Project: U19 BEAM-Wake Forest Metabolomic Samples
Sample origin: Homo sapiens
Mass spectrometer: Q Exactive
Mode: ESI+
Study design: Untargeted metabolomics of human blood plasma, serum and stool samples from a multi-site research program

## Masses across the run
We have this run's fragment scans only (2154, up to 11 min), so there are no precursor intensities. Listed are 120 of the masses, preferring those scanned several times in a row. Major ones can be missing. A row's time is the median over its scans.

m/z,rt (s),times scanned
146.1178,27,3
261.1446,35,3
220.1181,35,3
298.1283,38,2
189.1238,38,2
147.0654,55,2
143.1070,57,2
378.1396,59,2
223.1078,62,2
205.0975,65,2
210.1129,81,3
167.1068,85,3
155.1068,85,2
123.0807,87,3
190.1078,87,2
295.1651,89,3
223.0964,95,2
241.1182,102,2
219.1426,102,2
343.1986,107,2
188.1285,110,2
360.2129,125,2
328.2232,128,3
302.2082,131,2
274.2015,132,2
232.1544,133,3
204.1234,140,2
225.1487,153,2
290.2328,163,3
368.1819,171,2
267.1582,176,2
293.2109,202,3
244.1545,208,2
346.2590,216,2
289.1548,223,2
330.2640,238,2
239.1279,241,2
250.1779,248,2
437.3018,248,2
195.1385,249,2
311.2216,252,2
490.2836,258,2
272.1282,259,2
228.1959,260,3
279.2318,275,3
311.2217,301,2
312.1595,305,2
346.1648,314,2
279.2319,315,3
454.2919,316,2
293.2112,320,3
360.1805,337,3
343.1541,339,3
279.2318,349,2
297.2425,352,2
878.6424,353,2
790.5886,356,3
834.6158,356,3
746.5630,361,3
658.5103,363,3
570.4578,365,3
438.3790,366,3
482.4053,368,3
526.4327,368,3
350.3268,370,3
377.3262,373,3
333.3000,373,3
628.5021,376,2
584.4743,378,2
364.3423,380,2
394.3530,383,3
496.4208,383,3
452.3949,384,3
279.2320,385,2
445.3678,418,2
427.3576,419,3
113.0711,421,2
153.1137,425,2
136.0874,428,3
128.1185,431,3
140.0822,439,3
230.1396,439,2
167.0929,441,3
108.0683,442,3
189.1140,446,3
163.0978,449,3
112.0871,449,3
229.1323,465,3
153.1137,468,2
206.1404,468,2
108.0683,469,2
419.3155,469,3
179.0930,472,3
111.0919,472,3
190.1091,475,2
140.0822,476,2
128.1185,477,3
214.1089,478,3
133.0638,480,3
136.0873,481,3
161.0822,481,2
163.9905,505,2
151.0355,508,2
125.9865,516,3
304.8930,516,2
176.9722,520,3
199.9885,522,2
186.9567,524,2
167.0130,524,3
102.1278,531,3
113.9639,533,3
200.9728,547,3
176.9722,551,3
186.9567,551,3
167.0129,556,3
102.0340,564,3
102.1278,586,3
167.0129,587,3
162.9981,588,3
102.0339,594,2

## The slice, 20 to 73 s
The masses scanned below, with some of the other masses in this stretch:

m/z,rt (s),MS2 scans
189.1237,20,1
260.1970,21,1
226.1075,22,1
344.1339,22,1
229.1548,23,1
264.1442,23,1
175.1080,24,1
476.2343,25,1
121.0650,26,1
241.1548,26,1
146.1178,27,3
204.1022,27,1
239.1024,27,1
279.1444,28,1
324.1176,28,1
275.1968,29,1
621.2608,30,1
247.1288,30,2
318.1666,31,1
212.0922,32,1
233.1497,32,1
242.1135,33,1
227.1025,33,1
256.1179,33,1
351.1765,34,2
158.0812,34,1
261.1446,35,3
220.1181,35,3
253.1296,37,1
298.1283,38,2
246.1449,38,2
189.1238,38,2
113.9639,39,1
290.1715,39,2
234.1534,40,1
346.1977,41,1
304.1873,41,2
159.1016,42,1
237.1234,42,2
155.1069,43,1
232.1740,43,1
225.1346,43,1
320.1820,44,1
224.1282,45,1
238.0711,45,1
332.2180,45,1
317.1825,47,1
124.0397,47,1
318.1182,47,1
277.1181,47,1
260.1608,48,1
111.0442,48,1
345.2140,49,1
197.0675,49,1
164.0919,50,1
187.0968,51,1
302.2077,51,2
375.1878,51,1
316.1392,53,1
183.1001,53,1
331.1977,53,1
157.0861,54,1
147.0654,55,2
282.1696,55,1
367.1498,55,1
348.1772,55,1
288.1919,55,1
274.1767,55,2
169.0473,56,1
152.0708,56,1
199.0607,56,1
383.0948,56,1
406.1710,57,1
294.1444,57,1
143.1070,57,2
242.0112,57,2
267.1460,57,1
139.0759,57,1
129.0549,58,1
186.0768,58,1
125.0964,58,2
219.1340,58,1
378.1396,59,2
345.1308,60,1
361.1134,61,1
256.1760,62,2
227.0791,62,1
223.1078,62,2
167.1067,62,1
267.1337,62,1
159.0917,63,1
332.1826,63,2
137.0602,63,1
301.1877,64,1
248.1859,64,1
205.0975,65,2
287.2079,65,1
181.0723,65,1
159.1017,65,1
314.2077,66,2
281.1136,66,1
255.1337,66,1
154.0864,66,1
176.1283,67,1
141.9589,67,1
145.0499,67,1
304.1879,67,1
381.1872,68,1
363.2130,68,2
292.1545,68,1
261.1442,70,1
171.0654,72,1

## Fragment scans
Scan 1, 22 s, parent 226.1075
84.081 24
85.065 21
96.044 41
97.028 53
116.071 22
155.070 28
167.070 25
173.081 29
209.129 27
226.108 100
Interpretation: C11H16NO4+; most likely C11H15NO4 as [M+H]+. No structure assigned.
Assigned peaks: 84.081 C5H10N+; 85.065 C5H9O+; 96.044 C5H6NO+; 97.028 C5H5O2+; 116.071 C5H10NO2+; 155.070 C8H11O3+ loss of C3H5NO; 167.070 C9H11O3+ loss of C2H5NO; 173.081 C8H13O4+ loss of C3H3N; 226.108 C11H16NO4+ precursor

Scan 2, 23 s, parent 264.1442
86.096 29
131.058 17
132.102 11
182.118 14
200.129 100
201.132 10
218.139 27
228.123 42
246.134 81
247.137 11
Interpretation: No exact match. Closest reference: a known compound, CC(C)(C)C(N)C(=O)OCC(=O)C(O)C(O)C(O)CO ([M+H]+ 294.1547), shifted by -30.0106 (-CH2O). Likely C11H21NO6, observed as [M+H]+. Treat the relationship as a lead only.
Assigned peaks: 86.096 C5H12N+; 132.102 C6H14NO2+; 182.118 C10H16NO2+; 200.129 C10H18NO3+ loss of CH2O2 + H2O; 218.139 C10H20NO4+ loss of CH2O2; 228.123 C11H18NO4+ loss of 2 H2O; 246.134 C11H20NO5+ loss of H2O

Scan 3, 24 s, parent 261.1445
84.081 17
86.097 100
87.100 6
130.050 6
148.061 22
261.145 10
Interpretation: [M+H]+, C11H20N2O5, CC(C)CC(N)C(=O)NC(CCC(=O)O)C(=O)O, Leu-Glu [level 2] A positional isomer or stereoisomer could give the same spectrum. Compound class: Carboxylic acids and derivatives.
Assigned peaks: 84.081 C5H10N+; 86.097 C5H12N+; 130.050 C5H8NO3+; 148.061 C5H10NO4+; 261.145 C11H21N2O5+ precursor

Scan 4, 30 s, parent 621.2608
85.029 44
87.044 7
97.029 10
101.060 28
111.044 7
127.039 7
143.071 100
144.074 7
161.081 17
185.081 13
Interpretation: Best ion formula, uncertain: C24H45O18+.
Assigned peaks: 85.029 C4H5O2+; 87.044 C4H7O2+; 97.029 C5H5O2+; 101.060 C5H9O2+; 111.044 C6H7O2+; 127.039 C6H7O3+; 143.071 C7H11O3+; 161.081 C7H13O4+; 185.081 C9H13O4+

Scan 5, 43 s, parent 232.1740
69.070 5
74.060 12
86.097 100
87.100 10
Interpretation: Tentatively H-Ile-Val-OH, CCC(C)C(N)C(=O)NC(C(=O)O)C(C)C or a related isomer (C11H22N2O3, [M+H]+). Class: Carboxylic acids and derivatives. The selected precursor is its M+1 isotope peak.

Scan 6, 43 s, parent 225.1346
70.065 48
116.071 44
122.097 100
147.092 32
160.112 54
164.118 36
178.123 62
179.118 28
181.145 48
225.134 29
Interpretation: Best ion formula, uncertain: C10H17N4O2+. The call may need more than this one scan.
Assigned peaks: 70.065 C4H8N+; 116.071 C5H10NO2+; 122.097 C8H12N+; 147.092 C9H11N2+ loss of CH6N2O2; 164.118 C9H14N3+ loss of CH3NO2; 181.145 C9H17N4+ loss of CO2; 225.134 C10H17N4O2+ precursor

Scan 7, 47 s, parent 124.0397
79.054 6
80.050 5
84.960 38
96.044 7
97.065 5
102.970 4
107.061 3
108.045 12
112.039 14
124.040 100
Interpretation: Best ion formula, uncertain: C6H6NO2+. The call may need more than this one scan.

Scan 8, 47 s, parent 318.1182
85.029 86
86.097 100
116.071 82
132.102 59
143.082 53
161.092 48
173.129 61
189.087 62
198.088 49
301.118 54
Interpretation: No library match. No formula scored well. By mass alone: 161.092 C6H13N2O3+, 143.082 C6H11N2O2+, 132.102 C6H14NO2+, 116.071 C5H10NO2+, 86.097 C5H12N+, 85.029 C4H5O2+.

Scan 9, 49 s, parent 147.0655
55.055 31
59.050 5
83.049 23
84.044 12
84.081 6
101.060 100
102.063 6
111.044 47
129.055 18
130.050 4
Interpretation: [M+H]+, C6H10O4, O=C(O)CCCCC(=O)O, adipic acid [level 2]. (Lipids and lipid-like molecules > Fatty Acyls).
Assigned peaks: 55.055 C4H7+ loss of C2H4O4; 59.050 C3H7O+ loss of C3H4O3; 83.049 C5H7O+ loss of CH2O2 + H2O; 101.060 C5H9O2+ loss of CH2O2; 111.044 C6H7O2+ loss of 2 H2O; 129.055 C6H9O3+ loss of H2O

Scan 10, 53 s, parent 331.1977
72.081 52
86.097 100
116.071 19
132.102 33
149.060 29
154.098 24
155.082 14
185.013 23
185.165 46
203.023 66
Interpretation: C14H27N4O5+; most likely C14H26N4O5 as [M+H]+. No structure assigned.
Assigned peaks: 72.081 C4H10N+; 86.097 C5H12N+; 116.071 C5H10NO2+; 132.102 C6H14NO2+; 149.060 C9H9O2+; 154.098 C7H12N3O+; 155.082 C7H11N2O2+; 185.165 C10H21N2O+

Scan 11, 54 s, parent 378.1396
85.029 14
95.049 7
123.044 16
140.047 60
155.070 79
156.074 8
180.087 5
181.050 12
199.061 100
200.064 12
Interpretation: [M+NH4]+ of C15H20O10: Glucosyringic acid, COc1cc(C(=O)O)cc(OC)c1OC1OC(CO)C(O)C(O)C1O, or an isomer much like it. Class: Tannins.
Assigned peaks: 85.029 C4H5O2+; 95.049 C6H7O+; 123.044 C7H7O2+; 140.047 C7H8O3+•; 155.070 C8H11O3+; 180.087 C6H14NO5+; 181.050 C9H9O4+; 199.061 C9H11O5+
Structure candidates for C15H20O10 [M+NH4]+, most likely first: Glucosyringic acid, COc1cc(C(=O)O)cc(OC)c1OC1OC(CO)C(O)C(O)C1O 0.40; Benzoic acid + 1O, 2MeO, O-Hex, COc1cc(C(=O)OC2OC(CO)C(O)C(O)C2O)cc(OC)c1O 0.12; not listed 0.48

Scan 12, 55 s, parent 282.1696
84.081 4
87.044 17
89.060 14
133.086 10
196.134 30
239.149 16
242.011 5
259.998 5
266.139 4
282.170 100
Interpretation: Composition C15H24NO4+; not identified further.
Assigned peaks: 84.081 C5H10N+; 87.044 C4H7O2+; 196.134 C11H18NO2+ loss of C4H6O2; 266.139 C14H20NO4+ loss of CH4; 282.170 C15H24NO4+ precursor

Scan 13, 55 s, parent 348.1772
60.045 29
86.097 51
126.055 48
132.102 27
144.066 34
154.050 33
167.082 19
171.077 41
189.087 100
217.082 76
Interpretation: C14H26N3O7+; most likely C14H25N3O7 as [M+H]+. No structure assigned.
Assigned peaks: 60.045 C2H6NO+; 86.097 C5H12N+; 126.055 C6H8NO2+; 132.102 C6H14NO2+; 144.066 C6H10NO3+; 154.050 C7H8NO3+; 167.082 C8H11N2O2+; 171.077 C7H11N2O3+; 189.087 C7H13N2O4+; 217.082 C8H13N2O5+
Structure candidates for C14H25N3O7 [M+H]+, most likely first: Ser-Glu-Leu, CC(C)CC(NC(=O)C(CCC(=O)O)NC(=O)C(N)CO)C(=O)O 0.24; Ser-Glu-Ile, CCC(C)C(NC(=O)C(CCC(=O)O)NC(=O)C(N)CO)C(=O)O 0.07; not listed 0.69

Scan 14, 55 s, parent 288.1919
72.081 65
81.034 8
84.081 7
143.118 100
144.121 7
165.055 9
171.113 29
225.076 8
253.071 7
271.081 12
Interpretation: Tentatively Ala-Val-Val, CC(N)C(=O)NC(C(=O)NC(C(=O)O)C(C)C)C(C)C or a related isomer (C13H25N3O4, [M+H]+).
Assigned peaks: 72.081 C4H10N+; 81.034 C5H5O+; 84.081 C5H10N+; 143.118 C7H15N2O+; 171.113 C8H15N2O2+

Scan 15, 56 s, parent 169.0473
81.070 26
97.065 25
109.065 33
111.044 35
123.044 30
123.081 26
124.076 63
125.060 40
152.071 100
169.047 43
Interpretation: Comes out with scan 9, and the two masses fit one molecule, C6H10O4, as [M+H]+ there and [M+Na]+ here. That would make the ion C6H10NaO4+.

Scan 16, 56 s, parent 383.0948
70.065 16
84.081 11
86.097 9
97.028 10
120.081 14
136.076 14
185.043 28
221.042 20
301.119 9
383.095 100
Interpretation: Comes out with scan 11, and together they fit one molecule, C15H20O10, as [M+NH4]+ there and [M+Na]+ here. Going by this scan only: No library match. No formula scored well. Mass differences fit C6H10O5 to 221.042. By mass alone: 136.076 C8H10NO+, 120.081 C8H10N+, 97.028 C5H5O2+, 86.097 C5H12N+, 84.081 C5H10N+, 70.065 C4H8N+.

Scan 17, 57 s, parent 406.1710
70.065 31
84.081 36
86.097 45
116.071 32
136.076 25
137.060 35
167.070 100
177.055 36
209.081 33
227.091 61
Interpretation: Composition C17H28NO10+; not identified further.
Assigned peaks: 137.060 C8H9O2+; 167.070 C9H11O3+; 177.055 C10H9O3+; 209.081 C11H13O4+; 227.091 C11H15O5+

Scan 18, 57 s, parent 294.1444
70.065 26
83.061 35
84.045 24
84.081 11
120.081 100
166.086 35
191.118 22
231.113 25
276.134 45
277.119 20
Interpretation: Tentatively Gln-Phe, NC(=O)CCC(N)C(=O)NC(Cc1ccccc1)C(=O)O or a related isomer (C14H19N3O4, [M+H]+). Class: Carboxylic acids and derivatives.
Assigned peaks: 70.065 C4H8N+; 83.061 C4H7N2+; 84.045 C4H6NO+; 84.081 C5H10N+; 120.081 C8H10N+; 166.086 C9H12NO2+; 191.118 C11H15N2O+; 231.113 C13H15N2O2+ loss of CH5NO2; 276.134 C14H18N3O3+ loss of H2O; 277.119 C14H17N2O4+ loss of NH3

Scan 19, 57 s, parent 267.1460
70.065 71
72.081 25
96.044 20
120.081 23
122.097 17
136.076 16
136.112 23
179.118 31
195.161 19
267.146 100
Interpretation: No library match. Formula candidates: C12H19N4O3+, score 0.87. The first would be C12H18N4O3 as [M+H]+. If C12H19N4O3+: fragments: 195.161 C10H19N4+, 179.118 C10H15N2O+, 136.112 C9H14N+, 136.076 C8H10NO+, 122.097 C8H12N+, 120.081 C8H10N+, 96.044 C5H6NO+, 72.081 C4H10N+, 70.065 C4H8N+.

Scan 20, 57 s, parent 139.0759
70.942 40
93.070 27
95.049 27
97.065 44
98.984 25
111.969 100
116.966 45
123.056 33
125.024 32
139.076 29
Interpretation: Best ion formula, uncertain: C8H11O2+. A better scan would help confirm this. Some main peaks are unassigned, so the spectrum may be mixed.

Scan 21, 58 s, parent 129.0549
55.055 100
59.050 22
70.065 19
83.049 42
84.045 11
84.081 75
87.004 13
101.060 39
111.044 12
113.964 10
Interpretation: Appears at about the same time as scan 9, and the two masses fit one molecule, C6H10O4, as [M+H]+ there and [M+H-H2O]+ here. Going by this scan only: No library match. No formula scored well. Mass differences fit H2O to 111.044, CO to 101.060, CH2O2 to 83.049, C2H2O3 to 55.055. By mass alone: 111.044 C6H7O2+, 101.060 C5H9O2+, 84.045 C4H6NO+, 83.049 C5H7O+, 59.050 C3H7O+, 55.055 C4H7+.

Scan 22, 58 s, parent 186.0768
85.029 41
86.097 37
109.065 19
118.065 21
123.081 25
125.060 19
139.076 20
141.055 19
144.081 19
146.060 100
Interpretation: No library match. No formula scored well. Mass differences fit CH3NO to 141.055. By mass alone: 141.055 C7H9O3+, 139.076 C8H11O2+, 125.060 C7H9O2+, 123.081 C8H11O+, 118.065 C8H8N+, 109.065 C7H9O+, 85.029 C4H5O2+.

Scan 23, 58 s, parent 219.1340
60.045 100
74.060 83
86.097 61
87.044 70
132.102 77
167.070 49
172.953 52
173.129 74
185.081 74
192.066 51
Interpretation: C9H19N2O4+; most likely C9H18N2O4 as [M+H]+. No structure assigned. Class: Carboxylic acids and derivatives.
Assigned peaks: 60.045 C2H6NO+; 74.060 C3H8NO+; 86.097 C5H12N+; 87.044 C4H7O2+; 132.102 C6H14NO2+ loss of C3H5NO2; 173.129 C8H17N2O2+ loss of CH2O2
Structure candidates for C9H18N2O4 [M+H]+, most likely first: Ser-Ile, CCC(C)C(NC(=O)C(N)CO)C(=O)O 0.18; Serylleucine, CC(C)CC(NC(=O)C(N)CO)C(=O)O 0.17; not listed 0.65

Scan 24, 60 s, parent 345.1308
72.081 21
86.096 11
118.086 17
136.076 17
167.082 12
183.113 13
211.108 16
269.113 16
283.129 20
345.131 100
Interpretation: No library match. No formula scored well. By mass alone: 167.082 C8H11N2O2+, 136.076 C8H10NO+, 118.086 C5H12NO2+, 86.096 C5H12N+, 72.081 C4H10N+.

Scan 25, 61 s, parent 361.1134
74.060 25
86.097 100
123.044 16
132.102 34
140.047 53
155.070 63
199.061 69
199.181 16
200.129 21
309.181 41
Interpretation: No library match. No formula scored well. Mass differences fit C6H10O5 to 199.061. By mass alone: 155.070 C8H11O3+, 132.102 C6H14NO2+, 123.044 C7H7O2+, 86.097 C5H12N+, 74.060 C3H8NO+.

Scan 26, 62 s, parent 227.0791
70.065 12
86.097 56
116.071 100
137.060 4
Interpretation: Tentatively Tryptophan, NC(Cc1c[nH]c2ccccc12)C(=O)O (C11H12N2O2, [M+Na]+).
Assigned peaks: 70.065 C4H8N+; 116.071 C5H10NO2+; 137.060 C8H9O2+ loss of C3H3N2Na
Structure candidates for C11H12N2O2 [M+Na]+, most likely first: Tryptophan, NC(Cc1c[nH]c2ccccc12)C(=O)O 0.57; not listed 0.43

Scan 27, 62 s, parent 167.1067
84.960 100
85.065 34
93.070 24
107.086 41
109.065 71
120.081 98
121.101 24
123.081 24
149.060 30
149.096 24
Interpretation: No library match. No formula scored well. Mass differences fit H2O to 149.096, CH2O2 to 121.101, C2H4O2 to 107.086. By mass alone: 149.096 C10H13O+, 123.081 C8H11O+, 121.101 C9H13+, 120.081 C8H10N+, 109.065 C7H9O+, 107.086 C8H11+, 93.070 C7H9+, 85.065 C5H9O+.

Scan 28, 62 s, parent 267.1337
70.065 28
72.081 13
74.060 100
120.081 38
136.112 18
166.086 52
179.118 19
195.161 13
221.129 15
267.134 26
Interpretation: Tentative: H-Thr-Phe-OH (C13H18N2O4, [M+H]+), CC(O)C(N)C(=O)NC(Cc1ccccc1)C(=O)O, or a close isomer. Class: Carboxylic acids and derivatives.
Assigned peaks: 70.065 C4H8N+; 72.081 C4H10N+; 74.060 C3H8NO+; 120.081 C8H10N+; 166.086 C9H12NO2+; 221.129 C12H17N2O2+ loss of CH2O2; 267.134 C13H19N2O4+ precursor

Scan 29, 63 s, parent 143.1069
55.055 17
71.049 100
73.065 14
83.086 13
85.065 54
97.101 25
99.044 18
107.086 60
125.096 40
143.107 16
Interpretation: Composition C8H15O2+; not identified further.
Assigned peaks: 55.055 C4H7+ loss of C4H8O2; 71.049 C4H7O+ loss of C4H8O; 73.065 C4H9O+ loss of C4H6O; 83.086 C6H11+ loss of C2H4O2; 85.065 C5H9O+ loss of C3H6O; 97.101 C7H13+ loss of CH2O2; 99.044 C5H7O2+ loss of C3H8; 107.086 C8H11+ loss of 2 H2O; 125.096 C8H13O+ loss of H2O; 143.107 C8H15O2+ precursor

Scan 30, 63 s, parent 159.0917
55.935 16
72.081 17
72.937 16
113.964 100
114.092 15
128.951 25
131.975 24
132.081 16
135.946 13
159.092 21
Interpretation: Best ion formula, uncertain: C10H11N2+. Some main peaks are unassigned, so the spectrum may be mixed.

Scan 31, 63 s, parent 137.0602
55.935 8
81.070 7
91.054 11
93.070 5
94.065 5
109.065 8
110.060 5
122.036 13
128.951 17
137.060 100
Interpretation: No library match. No formula scored well. Mass differences fit CO to 109.065, CO2 to 93.070, CH2O2 to 91.054. By mass alone: 109.065 C7H9O+, 93.070 C7H9+, 91.054 C7H7+, 81.070 C6H9+.

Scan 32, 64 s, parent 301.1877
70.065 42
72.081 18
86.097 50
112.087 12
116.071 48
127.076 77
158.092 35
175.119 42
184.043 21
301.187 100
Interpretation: C13H25N4O4+; most likely C13H24N4O4 as [M+H]+. No structure assigned. Class: Carboxylic acids and derivatives.
Assigned peaks: 70.065 C4H8N+; 72.081 C4H10N+; 86.097 C5H12N+; 112.087 C5H10N3+; 116.071 C5H10NO2+; 127.076 C7H11O2+; 158.092 C6H12N3O2+; 175.119 C6H15N4O2+; 301.187 C13H25N4O4+ precursor
Structure candidates for C13H24N4O4 [M+H]+, most likely first: CCCC(=O)CCC(=O)NC(CCCNC(=N)N)C(=O)O (in silico) 0.12; not listed 0.88

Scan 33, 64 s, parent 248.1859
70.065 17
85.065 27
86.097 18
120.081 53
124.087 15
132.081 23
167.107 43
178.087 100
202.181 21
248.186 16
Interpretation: Composition C12H26NO4+; not identified further. A better scan would help confirm this.
Assigned peaks: 85.065 C5H9O+; 167.107 C10H15O2+; 202.181 C11H24NO2+ loss of CH2O2; 248.186 C12H26NO4+ precursor

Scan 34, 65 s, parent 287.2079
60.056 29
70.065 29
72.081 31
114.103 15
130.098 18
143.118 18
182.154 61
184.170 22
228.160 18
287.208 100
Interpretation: C13H27N4O3+; most likely C13H26N4O3 as [M+H]+. No structure assigned. Class: Carboxylic acids and derivatives.
Assigned peaks: 70.065 C4H8N+; 72.081 C4H10N+; 114.103 C5H12N3+; 130.098 C5H12N3O+; 143.118 C7H15N2O+; 182.154 C11H20NO+; 184.170 C11H22NO+; 228.160 C12H22NO3+ loss of CH5N3; 287.208 C13H27N4O3+ precursor

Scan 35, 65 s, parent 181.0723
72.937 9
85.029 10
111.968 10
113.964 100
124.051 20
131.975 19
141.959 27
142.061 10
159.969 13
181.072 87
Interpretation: Composition C7H9N4O2+; not identified further. Some main peaks are unassigned, so the spectrum may be mixed.

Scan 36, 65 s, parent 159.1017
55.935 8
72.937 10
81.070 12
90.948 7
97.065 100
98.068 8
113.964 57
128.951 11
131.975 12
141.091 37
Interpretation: C8H15O3+; most likely C8H14O3 as [M+H]+. No structure assigned.
Assigned peaks: 81.070 C6H9+ loss of C2H6O3; 97.065 C6H9O+ loss of C2H6O2; 141.091 C8H13O2+ loss of H2O

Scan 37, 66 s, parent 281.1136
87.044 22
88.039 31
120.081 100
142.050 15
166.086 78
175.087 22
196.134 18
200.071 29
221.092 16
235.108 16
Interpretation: Level 3: C13H16N2O5 | [M+H]+ | Asp-Phe or isomer | NC(CC(=O)O)C(O)=NC(Cc1ccccc1)C(=O)O. Belongs to Carboxylic acids and derivatives.
Assigned peaks: 88.039 C3H6NO2+; 120.081 C8H10N+; 166.086 C9H12NO2+; 175.087 C10H11N2O+; 200.071 C12H10NO2+; 221.092 C11H13N2O3+ loss of C2H4O2; 235.108 C12H15N2O3+ loss of CH2O2

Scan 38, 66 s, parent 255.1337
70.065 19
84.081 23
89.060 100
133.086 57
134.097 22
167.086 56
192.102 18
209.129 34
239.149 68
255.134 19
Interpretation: Best ion formula, uncertain: C12H19N2O4+.
Assigned peaks: 70.065 C4H8N+; 84.081 C5H10N+; 89.060 C4H9O2+; 133.086 C6H13O3+; 134.097 C9H12N+; 192.102 C11H14NO2+ loss of CH5NO2; 209.129 C11H17N2O2+ loss of CH2O2; 255.134 C12H19N2O4+ precursor

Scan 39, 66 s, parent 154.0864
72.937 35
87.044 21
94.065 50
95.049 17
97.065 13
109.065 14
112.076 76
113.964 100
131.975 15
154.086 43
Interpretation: Best ion formula, uncertain: C8H12NO2+.
Assigned peaks: 87.044 C4H7O2+ loss of C4H5N; 94.065 C6H8N+ loss of C2H4O2; 95.049 C6H7O+ loss of C2H5NO; 97.065 C6H9O+ loss of C2H3NO; 109.065 C7H9O+ loss of CH3NO; 112.076 C6H10NO+ loss of C2H2O; 154.086 C8H12NO2+ precursor

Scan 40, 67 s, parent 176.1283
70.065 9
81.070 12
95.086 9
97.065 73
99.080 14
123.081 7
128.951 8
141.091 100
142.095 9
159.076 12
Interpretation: Elutes with scan 36, and the two masses fit one molecule, C8H14O3, as [M+H]+ there and [M+NH4]+ here. That would make the ion C8H18NO3+.
Assigned peaks: 81.070 C6H9+; 95.086 C7H11+; 97.065 C6H9O+; 99.080 C6H11O+ loss of C2H7NO2; 123.081 C8H11O+ loss of 2 H2O + NH3; 141.091 C8H13O2+ loss of H2O + NH3
Structure candidates for C8H14O3 [M+NH4]+, most likely first: 5-ethyl-5-[(1R)-1-hydroxyethyl]oxolan-2-one, CCC1(C(C)O)CCC(=O)O1 0.05; 4-ethyl-5-oxohexanoic acid, CCC(CCC(=O)O)C(C)=O 0.05; 6-(1-hydroxyethyl)-5-methyloxan-2-one, CC(O)C1OC(=O)CCC1C 0.04; not listed 0.86

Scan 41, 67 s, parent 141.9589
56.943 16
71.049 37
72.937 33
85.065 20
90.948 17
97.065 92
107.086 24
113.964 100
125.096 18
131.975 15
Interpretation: Likely iron adduct ion: FeC3H4NO2+.

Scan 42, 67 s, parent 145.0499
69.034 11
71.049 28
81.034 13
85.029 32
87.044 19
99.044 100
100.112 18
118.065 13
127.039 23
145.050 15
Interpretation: Composition C6H9O4+; not identified further.
Assigned peaks: 69.034 C4H5O+ loss of C2H4O3; 71.049 C4H7O+ loss of C2H2O3; 81.034 C5H5O+ loss of CH2O2 + H2O; 85.029 C4H5O2+ loss of C2H4O2; 87.044 C4H7O2+ loss of C2H2O2; 99.044 C5H7O2+ loss of CH2O2; 127.039 C6H7O3+ loss of H2O; 145.050 C6H9O4+ precursor

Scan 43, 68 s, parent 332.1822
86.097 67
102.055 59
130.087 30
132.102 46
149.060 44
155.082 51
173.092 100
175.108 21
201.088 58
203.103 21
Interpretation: C14H26N3O6+; most likely C14H25N3O6 as [M+H]+. No structure assigned.
Assigned peaks: 86.097 C5H12N+; 102.055 C4H8NO2+; 130.087 C6H12NO2+; 132.102 C6H14NO2+; 149.060 C9H9O2+; 155.082 C7H11N2O2+; 173.092 C7H13N2O3+; 175.108 C7H15N2O3+; 201.088 C8H13N2O4+; 203.103 C8H15N2O4+

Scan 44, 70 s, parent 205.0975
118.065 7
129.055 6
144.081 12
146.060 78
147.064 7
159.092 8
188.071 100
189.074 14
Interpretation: Appears at about the same time as scan 26, and the two masses fit one molecule, C11H12N2O2, as [M+Na]+ there and [M+H]+ here. Level 2: Tryptophan | C11H12N2O2 | [M+H]+ | NC(Cc1c[nH]c2ccccc12)C(=O)O Ambiguous: O=C(O)CNCc1c[nH]c2ccccc12 fits too. Compound class: Organoheterocyclic compounds / Indoles and derivatives.
Assigned peaks: 118.065 C8H8N+ loss of C3H5NO2; 144.081 C10H10N+ loss of CH3NO2; 146.060 C9H8NO+ loss of C2H5NO; 159.092 C10H11N2+ loss of CH2O2; 188.071 C11H10NO2+ loss of NH3

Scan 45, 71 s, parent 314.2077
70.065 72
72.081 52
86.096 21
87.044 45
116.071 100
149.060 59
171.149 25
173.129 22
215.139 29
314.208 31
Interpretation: C15H28N3O4+; most likely C15H27N3O4 as [M+H]+. No structure assigned.
Assigned peaks: 70.065 C4H8N+; 72.081 C4H10N+; 86.096 C5H12N+; 87.044 C4H7O2+; 116.071 C5H10NO2+; 149.060 C9H9O2+; 171.149 C9H19N2O+; 173.129 C8H17N2O2+; 215.139 C10H19N2O3+ loss of C5H9NO; 314.208 C15H28N3O4+ precursor
Structure candidates for C15H27N3O4 [M+H]+, most likely first: Val-Val-Pro, CC(C)C(N)C(=O)NC(C(=O)N1CCCC1C(=O)O)C(C)C 0.16; not listed 0.84

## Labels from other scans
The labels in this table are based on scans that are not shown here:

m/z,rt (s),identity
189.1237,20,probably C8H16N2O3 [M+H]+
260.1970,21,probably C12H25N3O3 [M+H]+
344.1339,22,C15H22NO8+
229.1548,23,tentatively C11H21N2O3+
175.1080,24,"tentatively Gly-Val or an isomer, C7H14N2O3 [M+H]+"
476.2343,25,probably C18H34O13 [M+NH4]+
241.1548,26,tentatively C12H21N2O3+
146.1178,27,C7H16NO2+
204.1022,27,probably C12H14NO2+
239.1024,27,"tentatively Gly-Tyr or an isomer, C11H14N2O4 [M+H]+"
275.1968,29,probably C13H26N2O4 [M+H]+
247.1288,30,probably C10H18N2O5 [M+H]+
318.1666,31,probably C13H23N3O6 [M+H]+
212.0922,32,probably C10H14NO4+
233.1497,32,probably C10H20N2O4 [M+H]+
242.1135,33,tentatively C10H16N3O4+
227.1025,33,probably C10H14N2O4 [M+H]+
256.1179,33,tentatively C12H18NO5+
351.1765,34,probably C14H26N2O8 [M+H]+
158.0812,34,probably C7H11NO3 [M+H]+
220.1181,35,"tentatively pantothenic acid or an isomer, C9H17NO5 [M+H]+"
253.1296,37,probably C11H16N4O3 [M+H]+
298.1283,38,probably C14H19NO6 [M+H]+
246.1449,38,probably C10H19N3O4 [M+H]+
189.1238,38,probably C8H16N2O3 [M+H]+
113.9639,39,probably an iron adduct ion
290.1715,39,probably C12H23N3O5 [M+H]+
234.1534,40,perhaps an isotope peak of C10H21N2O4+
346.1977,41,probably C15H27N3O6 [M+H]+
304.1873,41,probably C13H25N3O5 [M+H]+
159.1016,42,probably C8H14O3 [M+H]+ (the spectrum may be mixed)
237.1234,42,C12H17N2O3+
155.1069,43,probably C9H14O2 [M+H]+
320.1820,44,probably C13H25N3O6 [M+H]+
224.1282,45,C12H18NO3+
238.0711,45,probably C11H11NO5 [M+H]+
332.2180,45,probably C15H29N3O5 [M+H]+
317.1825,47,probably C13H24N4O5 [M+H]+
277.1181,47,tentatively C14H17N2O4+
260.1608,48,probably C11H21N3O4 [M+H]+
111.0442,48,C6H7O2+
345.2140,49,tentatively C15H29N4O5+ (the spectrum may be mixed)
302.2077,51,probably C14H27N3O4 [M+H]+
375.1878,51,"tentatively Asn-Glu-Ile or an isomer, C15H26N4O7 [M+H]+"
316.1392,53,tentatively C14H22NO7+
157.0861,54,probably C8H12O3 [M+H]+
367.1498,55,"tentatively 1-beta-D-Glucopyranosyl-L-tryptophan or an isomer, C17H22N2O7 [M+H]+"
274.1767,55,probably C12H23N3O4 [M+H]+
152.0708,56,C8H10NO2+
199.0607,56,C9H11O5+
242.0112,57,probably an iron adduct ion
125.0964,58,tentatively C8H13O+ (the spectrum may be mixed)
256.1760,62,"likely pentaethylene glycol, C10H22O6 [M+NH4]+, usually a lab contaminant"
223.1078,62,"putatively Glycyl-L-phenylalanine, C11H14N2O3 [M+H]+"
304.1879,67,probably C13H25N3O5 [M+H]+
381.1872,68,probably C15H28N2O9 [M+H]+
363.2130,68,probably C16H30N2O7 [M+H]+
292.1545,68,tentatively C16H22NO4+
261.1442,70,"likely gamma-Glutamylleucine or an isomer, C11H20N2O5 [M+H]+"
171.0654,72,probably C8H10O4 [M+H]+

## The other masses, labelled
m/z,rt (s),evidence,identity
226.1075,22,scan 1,probably C11H15NO4 [M+H]+
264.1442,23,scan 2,probably C11H21NO6 [M+H]+
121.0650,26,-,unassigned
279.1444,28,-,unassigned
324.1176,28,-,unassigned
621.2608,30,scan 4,tentatively C24H45O18+
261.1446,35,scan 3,"putatively Leu-Glu or an isomer, C11H20N2O5 [M+H]+"
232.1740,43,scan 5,perhaps an isotope peak of C11H23N2O3+
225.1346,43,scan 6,tentatively C10H17N4O2+
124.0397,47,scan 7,tentatively C6H6NO2+
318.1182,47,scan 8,unassigned
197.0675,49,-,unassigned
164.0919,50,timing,probably [M+NH4]+ of the molecule that gives 147.0654 (putatively adipic acid)
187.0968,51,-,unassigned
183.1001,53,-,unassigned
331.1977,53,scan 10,probably C14H26N4O5 [M+H]+
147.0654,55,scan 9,"putatively adipic acid, C6H10O4 [M+H]+"
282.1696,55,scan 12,C15H24NO4+
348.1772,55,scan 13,probably C14H25N3O7 [M+H]+
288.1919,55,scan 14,"tentatively Ala-Val-Val or an isomer, C13H25N3O4 [M+H]+"
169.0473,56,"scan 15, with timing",probably [M+Na]+ of the molecule that gives 147.0654 (putatively adipic acid)
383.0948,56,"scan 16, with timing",probably [M+Na]+ of the molecule that gives 378.1396 (Glucosyringic acid or an isomer)
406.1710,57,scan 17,C17H28NO10+
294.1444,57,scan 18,"tentatively Gln-Phe or an isomer, C14H19N3O4 [M+H]+"
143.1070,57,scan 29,C8H15O2+
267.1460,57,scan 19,unassigned
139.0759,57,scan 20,tentatively C8H11O2+ (the spectrum may be mixed)
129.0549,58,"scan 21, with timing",probably [M+H-H2O]+ of the molecule that gives 147.0654 (putatively adipic acid)
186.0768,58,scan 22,unassigned
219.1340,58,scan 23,probably C9H18N2O4 [M+H]+
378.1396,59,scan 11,"Glucosyringic acid or an isomer, C15H20O10 [M+NH4]+"
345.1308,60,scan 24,unassigned
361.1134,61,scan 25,unassigned
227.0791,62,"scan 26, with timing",probably [M+Na]+ of the molecule that gives 205.0975 (putatively Tryptophan or an isomer)
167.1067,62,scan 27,unassigned
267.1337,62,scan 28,"tentatively H-Thr-Phe-OH or an isomer, C13H18N2O4 [M+H]+"
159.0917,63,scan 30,tentatively C10H11N2+ (the spectrum may be mixed)
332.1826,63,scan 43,probably C14H25N3O6 [M+H]+
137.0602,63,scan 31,unassigned
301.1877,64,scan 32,probably C13H24N4O4 [M+H]+
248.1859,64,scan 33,probably C12H26NO4+
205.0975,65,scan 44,"putatively Tryptophan or an isomer, C11H12N2O2 [M+H]+"
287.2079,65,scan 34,probably C13H26N4O3 [M+H]+
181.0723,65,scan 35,probably C7H9N4O2+ (the spectrum may be mixed)
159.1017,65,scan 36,probably C8H14O3 [M+H]+
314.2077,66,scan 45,probably C15H27N3O4 [M+H]+
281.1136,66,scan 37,"tentatively Asp-Phe or an isomer, C13H16N2O5 [M+H]+"
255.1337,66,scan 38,tentatively C12H19N2O4+
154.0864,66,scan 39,tentatively C8H12NO2+
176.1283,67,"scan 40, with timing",probably [M+NH4]+ of the molecule that gives 159.1017 (C8H14O3)
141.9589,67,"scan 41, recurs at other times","probably an iron adduct ion (perhaps background, or a peak's tail)"
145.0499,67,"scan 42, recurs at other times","C6H9O4+ (perhaps background, or a peak's tail)"

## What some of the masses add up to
- At 55 s, 4 masses probably come from one molecule, putatively adipic acid (C6H10O4): 147.0654 [M+H]+, 169.0473 [M+Na]+, 164.0919 [M+NH4]+ and 129.0549 [M+H-H2O]+.
- At 59 s, 2 masses probably come from one molecule, Glucosyringic acid or an isomer (C15H20O10): 378.1396 [M+NH4]+ and 383.0948 [M+Na]+.
- At 65 s, 2 masses probably come from one molecule, putatively Tryptophan or an isomer (C11H12N2O2): 205.0975 [M+H]+ and 227.0791 [M+Na]+.
- At 65 s, 2 masses probably come from one molecule, C8H14O3: 159.1017 [M+H]+ and 176.1283 [M+NH4]+.